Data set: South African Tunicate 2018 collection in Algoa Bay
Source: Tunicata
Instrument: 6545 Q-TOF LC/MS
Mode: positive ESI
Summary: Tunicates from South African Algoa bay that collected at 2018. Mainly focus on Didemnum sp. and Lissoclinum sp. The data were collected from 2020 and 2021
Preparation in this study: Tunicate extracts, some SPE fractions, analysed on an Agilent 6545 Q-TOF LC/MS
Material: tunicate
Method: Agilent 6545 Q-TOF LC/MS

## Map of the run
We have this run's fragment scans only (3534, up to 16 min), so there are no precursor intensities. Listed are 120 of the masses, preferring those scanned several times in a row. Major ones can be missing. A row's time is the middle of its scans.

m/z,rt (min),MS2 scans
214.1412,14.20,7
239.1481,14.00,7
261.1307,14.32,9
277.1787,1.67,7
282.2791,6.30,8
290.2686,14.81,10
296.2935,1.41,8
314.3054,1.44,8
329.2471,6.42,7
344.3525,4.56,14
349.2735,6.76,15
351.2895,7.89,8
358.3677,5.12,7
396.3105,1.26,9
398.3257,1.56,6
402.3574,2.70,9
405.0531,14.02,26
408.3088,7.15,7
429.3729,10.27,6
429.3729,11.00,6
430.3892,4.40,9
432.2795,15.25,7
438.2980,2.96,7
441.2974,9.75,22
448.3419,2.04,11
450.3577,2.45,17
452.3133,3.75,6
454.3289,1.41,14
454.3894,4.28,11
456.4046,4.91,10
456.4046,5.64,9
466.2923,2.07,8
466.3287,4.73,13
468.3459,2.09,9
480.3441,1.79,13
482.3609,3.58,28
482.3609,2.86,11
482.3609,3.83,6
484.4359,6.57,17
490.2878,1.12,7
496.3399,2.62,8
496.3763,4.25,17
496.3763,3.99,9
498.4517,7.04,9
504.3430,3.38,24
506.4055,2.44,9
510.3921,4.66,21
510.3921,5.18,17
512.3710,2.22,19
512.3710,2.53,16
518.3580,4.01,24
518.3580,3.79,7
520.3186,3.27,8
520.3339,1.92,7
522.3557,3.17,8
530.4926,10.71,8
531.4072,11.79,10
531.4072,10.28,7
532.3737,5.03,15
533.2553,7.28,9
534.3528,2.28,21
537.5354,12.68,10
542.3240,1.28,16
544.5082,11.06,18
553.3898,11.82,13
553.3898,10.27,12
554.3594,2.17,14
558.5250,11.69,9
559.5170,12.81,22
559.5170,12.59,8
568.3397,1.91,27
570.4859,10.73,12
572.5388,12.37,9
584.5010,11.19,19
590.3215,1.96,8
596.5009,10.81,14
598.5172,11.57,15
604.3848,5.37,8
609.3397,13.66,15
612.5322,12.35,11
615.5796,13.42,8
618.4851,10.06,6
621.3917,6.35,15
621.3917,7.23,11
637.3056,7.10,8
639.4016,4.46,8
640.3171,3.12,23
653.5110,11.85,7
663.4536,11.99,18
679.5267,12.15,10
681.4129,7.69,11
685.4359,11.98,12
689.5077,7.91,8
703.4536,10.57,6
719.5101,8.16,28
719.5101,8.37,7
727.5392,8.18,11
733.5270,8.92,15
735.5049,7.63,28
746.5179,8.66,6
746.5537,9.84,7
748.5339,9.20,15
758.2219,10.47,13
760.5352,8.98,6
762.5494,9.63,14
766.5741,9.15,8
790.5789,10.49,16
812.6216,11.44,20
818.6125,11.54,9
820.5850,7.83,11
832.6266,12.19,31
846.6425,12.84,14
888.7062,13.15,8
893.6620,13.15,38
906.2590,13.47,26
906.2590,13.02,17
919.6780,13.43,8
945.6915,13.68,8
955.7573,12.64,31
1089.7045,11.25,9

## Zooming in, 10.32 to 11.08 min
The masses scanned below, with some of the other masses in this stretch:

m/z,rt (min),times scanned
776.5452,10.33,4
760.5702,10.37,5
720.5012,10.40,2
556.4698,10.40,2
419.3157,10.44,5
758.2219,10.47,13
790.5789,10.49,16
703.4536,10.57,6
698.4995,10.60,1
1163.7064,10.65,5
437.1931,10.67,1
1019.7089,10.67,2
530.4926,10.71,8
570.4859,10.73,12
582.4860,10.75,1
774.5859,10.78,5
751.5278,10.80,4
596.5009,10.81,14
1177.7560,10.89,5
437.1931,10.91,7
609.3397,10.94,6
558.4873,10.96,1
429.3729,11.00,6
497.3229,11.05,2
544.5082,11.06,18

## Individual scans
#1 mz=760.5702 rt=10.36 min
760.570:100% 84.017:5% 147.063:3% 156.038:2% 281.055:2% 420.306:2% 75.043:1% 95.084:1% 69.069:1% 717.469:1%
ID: Low-mass fragments fit 69.069 C5H9+.

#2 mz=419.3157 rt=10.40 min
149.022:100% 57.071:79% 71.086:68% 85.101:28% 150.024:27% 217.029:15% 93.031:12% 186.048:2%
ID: Level 4: C26H43O4+.
Assigned peaks: 57.071 = C4H9+; 71.086 = C5H11+; 85.101 = C6H13+; 149.022 = C8H5O3+

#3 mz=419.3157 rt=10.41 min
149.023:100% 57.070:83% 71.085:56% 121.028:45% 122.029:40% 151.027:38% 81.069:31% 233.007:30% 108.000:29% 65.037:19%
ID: Formula C26H42O4, ion [M+H]+. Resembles Diisononyl phthalate (CC(C)CCCCCCOC(=O)c1ccccc1C(=O)OCCCCCCC(C)C) but not peak for peak; possibly an isomer. Compound class: Benzene and substituted derivatives.
Assigned peaks: 57.070 = C4H9+; 71.085 = C5H11+; 121.028 = C7H5O2+; 149.023 = C8H5O3+

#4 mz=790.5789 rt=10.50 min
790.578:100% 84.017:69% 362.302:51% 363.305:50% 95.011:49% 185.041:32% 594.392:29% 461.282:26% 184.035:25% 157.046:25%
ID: Unassigned.

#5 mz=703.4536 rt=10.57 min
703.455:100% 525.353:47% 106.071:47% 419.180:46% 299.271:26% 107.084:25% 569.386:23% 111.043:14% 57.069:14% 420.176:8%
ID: C42H64NaO7+; most likely C42H64O7 as [M+Na]+. No structure assigned. A better scan would help confirm this. Estimated probability 0.77.
Assigned peaks: 111.043 = C6H7O2+; 419.180 = C24H28NaO5+; 703.455 = C42H64NaO7+ (precursor)
Ranked candidates for C42H64O7 [M+Na]+: 35% CCCCCCCCCCCCCCCCCC(=O)OCC(O)C1OC(c2ccc(C)c(C)c2)OC2COC(c3ccc(C)c(C)c3)OC21; 65% none of these

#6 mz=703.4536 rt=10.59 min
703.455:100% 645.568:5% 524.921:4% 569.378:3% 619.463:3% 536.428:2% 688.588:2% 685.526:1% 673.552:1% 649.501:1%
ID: Ion formula probably C42H64NaO7+. A better scan would help confirm this.

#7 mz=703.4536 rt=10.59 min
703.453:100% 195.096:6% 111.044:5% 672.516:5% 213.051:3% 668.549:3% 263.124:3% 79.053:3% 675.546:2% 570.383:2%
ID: Ion formula probably C42H64NaO7+. A better scan would help confirm this.

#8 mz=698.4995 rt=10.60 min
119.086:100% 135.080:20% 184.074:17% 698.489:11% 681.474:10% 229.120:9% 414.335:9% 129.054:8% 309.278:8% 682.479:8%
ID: Elutes with scan 5, and the two masses fit one molecule, C42H64O7, as [M+Na]+ there and [M+NH4]+ here. So this ion is probably C42H68NO7+.
Assigned peaks: 119.086 = C9H11+; 129.054 = C6H9O3+; 135.080 = C9H11O+; 309.278 = C20H37O2+; 414.335 = C27H44NO2+; 681.474 = C42H65O7+ loss of NH3; 698.489 = C42H68NO7+ (precursor)
Ranked candidates for C42H64O7 [M+NH4]+: 33% CCCCCCCCCCCCCCCCCC(=O)OCC(O)C1OC(c2ccc(C)c(C)c2)OC2COC(c3ccc(C)c(C)c3)OC21; 67% none of these

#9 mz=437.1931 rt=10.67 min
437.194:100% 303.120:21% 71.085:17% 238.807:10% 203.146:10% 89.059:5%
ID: Ion formula probably C24H30NaO6+. Estimated probability 0.81.
Assigned peaks: 71.085 = C5H11+; 437.194 = C24H30NaO6+ (precursor)
Ranked candidates for C24H30O6 [M+Na]+: 18% Dimethyldibenzylidene sorbitol, Cc1ccc(C2OC3COC(c4ccc(C)c(C)c4)OC3C(C(O)CO)O2)cc1C; 5% CCc1ccc(C2OC3COC(c4ccc(CC)cc4)OC3C(C(O)CO)O2)cc1; 77% none of these

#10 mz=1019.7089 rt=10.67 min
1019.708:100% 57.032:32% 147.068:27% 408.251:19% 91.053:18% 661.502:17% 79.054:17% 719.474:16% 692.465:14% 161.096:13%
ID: Low-mass fragments fit 91.053 C7H7+, 79.054 C6H7+, 57.032 C3H5O+. Commonly read as 91.053 (benzyl or tropylium), though other structures fit.

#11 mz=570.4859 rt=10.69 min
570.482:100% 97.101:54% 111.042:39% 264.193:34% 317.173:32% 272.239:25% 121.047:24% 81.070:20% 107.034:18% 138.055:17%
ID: Ion formula probably C35H65NNaO3+. Another ion of the same compound would help confirm this.

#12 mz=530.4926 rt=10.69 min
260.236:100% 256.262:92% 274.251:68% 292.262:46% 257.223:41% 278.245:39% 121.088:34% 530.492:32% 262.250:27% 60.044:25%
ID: The ion is C35H64NO2+. Estimated probability 0.94.
Assigned peaks: 60.044 = C2H6NO+; 121.088 = C8H11N+•; 256.262 = C16H34NO+; 260.236 = C18H30N+; 274.251 = C19H32N+; 292.262 = C19H34NO+; 530.492 = C35H64NO2+ (precursor)

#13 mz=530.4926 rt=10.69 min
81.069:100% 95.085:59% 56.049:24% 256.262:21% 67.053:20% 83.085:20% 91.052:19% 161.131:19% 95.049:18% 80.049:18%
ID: Ion formula probably C35H64NO2+. A better scan would help confirm this. Estimated probability 0.85.
Assigned peaks: 56.049 = C3H6N+; 67.053 = C5H7+; 80.049 = C5H6N+; 81.069 = C6H9+; 83.085 = C6H11+; 95.049 = C6H7O+; 95.085 = C7H11+; 161.131 = C12H17+; 256.262 = C16H34NO+

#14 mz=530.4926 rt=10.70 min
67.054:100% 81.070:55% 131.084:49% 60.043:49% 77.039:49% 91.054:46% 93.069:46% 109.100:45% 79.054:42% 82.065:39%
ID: Ion formula probably C35H64NO2+. A better scan would help confirm this. Estimated probability 0.84.
Assigned peaks: 60.043 = C2H6NO+; 67.054 = C5H7+; 77.039 = C6H5+; 79.054 = C6H7+; 81.070 = C6H9+; 82.065 = C5H8N+; 91.054 = C7H7+

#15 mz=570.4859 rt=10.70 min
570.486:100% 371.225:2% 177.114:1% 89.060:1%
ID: Ion formula probably C35H65NNaO3+. Another ion of the same compound would help confirm this. Estimated probability 0.75.

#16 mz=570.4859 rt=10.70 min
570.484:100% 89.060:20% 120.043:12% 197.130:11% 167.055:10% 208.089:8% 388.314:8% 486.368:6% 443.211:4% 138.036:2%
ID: Ion formula probably C35H65NNaO3+. Another ion of the same compound would help confirm this. Estimated probability 0.75.

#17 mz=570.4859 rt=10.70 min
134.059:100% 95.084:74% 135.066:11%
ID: Tentatively the lipid Cer 35:3;O2 (C35H65NO3, [M+Na]+). Another ion of the same compound would help confirm this. Estimated probability 0.69.
Assigned peaks: 134.059 = C8H8NO+

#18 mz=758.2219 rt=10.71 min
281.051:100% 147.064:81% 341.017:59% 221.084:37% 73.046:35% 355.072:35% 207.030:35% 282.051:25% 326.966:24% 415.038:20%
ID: Unknown.

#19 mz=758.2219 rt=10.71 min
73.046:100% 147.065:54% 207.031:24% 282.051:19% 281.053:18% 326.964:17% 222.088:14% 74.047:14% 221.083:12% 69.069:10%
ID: Likely siloxane background ion. Estimated probability 0.95.

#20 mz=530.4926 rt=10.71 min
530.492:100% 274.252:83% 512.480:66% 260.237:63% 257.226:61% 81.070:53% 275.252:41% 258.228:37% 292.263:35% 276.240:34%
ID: The ion is C35H64NO2+.

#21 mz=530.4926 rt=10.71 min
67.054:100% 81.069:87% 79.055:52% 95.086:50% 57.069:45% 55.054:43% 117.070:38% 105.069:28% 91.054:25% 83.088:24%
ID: Ion formula probably C35H64NO2+. A better scan would help confirm this. Estimated probability 0.85.
Assigned peaks: 55.054 = C4H7+; 57.069 = C4H9+; 67.054 = C5H7+; 79.055 = C6H7+; 81.069 = C6H9+; 91.054 = C7H7+; 95.086 = C7H11+; 105.069 = C8H9+; 117.070 = C9H9+

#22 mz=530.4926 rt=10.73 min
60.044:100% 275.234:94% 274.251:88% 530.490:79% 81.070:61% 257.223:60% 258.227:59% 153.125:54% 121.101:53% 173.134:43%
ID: Ion formula probably C35H64NO2+. Estimated probability 0.86.
Assigned peaks: 60.044 = C2H6NO+; 81.070 = C6H9+; 121.101 = C9H13+; 274.251 = C19H32N+; 530.490 = C35H64NO2+ (precursor)
Ranked candidates for C35H60O2 [M+NH4]+: 11% CCCCCCCC(=O)OC1CCC2(C)C(=CCC3C2CCC2(C)C(C(C)CCCC(C)C)CCC32)C1; 89% none of these

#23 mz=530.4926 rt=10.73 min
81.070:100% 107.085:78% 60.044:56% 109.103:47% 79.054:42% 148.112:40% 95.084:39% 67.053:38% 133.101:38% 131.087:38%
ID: Ion formula probably C35H64NO2+. Estimated probability 0.54.
Assigned peaks: 60.044 = C2H6NO+; 67.053 = C5H7+; 79.054 = C6H7+; 81.070 = C6H9+; 95.084 = C7H11+; 107.085 = C8H11+; 133.101 = C10H13+; 148.112 = C10H14N+

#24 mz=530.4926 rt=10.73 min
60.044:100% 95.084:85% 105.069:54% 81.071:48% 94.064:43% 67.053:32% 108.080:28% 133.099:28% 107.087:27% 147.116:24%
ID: Ion formula probably C35H64NO2+. A better scan would help confirm this. Estimated probability 0.85.
Assigned peaks: 60.044 = C2H6NO+; 67.053 = C5H7+; 95.084 = C7H11+; 105.069 = C8H9+; 108.080 = C7H10N+; 147.116 = C11H15+

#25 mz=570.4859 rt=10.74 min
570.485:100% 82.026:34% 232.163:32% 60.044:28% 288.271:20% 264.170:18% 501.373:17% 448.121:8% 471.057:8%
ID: Ion formula probably C35H65NNaO3+. Another ion of the same compound would help confirm this.

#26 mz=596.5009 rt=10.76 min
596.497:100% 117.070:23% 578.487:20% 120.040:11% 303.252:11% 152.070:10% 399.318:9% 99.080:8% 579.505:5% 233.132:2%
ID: Neutral losses: H2O to 578.487. Low-mass fragments fit 152.070 C8H10NO2+, 117.070 C9H9+.

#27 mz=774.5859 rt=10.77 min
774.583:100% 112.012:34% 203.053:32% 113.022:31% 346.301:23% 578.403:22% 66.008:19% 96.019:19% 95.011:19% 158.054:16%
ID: Low-mass fragments fit 96.019 C3H2N3O+.

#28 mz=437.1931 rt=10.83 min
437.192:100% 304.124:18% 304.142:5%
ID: Ion formula probably C24H30NaO6+. A better scan would help confirm this.

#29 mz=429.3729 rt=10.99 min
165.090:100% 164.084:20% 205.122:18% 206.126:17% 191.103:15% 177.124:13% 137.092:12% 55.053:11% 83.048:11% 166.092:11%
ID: The ion is C29H49O2+. Estimated probability 0.99.
Assigned peaks: 55.053 = C4H7+; 83.048 = C5H7O+; 165.090 = C10H13O2+; 205.122 = C13H17O2+

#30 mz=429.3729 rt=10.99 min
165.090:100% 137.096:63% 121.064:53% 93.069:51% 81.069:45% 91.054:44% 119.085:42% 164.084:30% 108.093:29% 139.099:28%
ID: The ion is C29H49O2+. Estimated probability 0.93.
Assigned peaks: 81.069 = C6H9+; 91.054 = C7H7+; 93.069 = C7H9+; 119.085 = C9H11+; 121.064 = C8H9O+; 137.096 = C9H13O+; 165.090 = C10H13O2+

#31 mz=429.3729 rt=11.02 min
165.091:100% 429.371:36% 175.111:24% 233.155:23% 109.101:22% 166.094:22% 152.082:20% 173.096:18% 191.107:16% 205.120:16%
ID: The ion is C29H49O2+. Estimated probability 0.97.
Assigned peaks: 109.101 = C8H13+; 165.091 = C10H13O2+; 173.096 = C12H13O+; 175.111 = C12H15O+; 429.371 = C29H49O2+ (precursor)

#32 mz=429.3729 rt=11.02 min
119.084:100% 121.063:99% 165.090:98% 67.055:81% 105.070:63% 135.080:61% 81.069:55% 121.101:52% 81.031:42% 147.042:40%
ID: Ion formula probably C29H49O2+. Estimated probability 0.87.
Assigned peaks: 67.055 = C5H7+; 81.069 = C6H9+; 105.070 = C8H9+; 119.084 = C9H11+; 121.101 = C9H13+; 135.080 = C9H11O+; 165.090 = C10H13O2+

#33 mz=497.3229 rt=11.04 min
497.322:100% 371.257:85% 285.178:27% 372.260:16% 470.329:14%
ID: Ion formula probably C29H46NaO5+. A better scan would help confirm this. Estimated probability 0.80.
Assigned peaks: 371.257 = C24H35O3+; 497.322 = C29H46NaO5+ (precursor)

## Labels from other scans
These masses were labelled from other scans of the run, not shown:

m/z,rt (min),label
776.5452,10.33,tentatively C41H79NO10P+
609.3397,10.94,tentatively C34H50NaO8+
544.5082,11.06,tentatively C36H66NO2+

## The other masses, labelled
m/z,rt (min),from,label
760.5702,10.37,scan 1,no label
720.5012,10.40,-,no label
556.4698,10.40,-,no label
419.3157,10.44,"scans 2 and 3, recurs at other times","tentatively Diisononyl phthalate or an isomer, C26H42O4 [M+H]+, usually a lab contaminant (perhaps background, or a peak's tail)"
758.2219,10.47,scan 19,probably a siloxane background ion
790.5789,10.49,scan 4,no label
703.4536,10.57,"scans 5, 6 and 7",probably C42H64O7 [M+Na]+
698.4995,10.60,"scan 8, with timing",probably [M+NH4]+ of the molecule that gives 703.4536 (C42H64O7)
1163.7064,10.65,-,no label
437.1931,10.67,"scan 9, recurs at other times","tentatively C24H30NaO6+ (perhaps background, or a peak's tail)"
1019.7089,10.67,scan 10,no label
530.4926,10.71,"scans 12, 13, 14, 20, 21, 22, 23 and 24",C35H64NO2+
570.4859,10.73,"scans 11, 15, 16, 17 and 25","tentatively Cer 35:3;O2, C35H65NO3 [M+Na]+"
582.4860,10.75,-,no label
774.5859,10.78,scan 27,no label
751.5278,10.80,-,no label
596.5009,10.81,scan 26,no label
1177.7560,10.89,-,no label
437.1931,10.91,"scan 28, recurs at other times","tentatively C24H30NaO6+ (perhaps background, or a peak's tail)"
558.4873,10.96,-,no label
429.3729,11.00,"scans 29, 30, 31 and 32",C29H49O2+
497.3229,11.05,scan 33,tentatively C29H46NaO5+

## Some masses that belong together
- At 10.57 min, 2 masses probably come from one molecule, C42H64O7: 703.4536 [M+Na]+ and 698.4995 [M+NH4]+.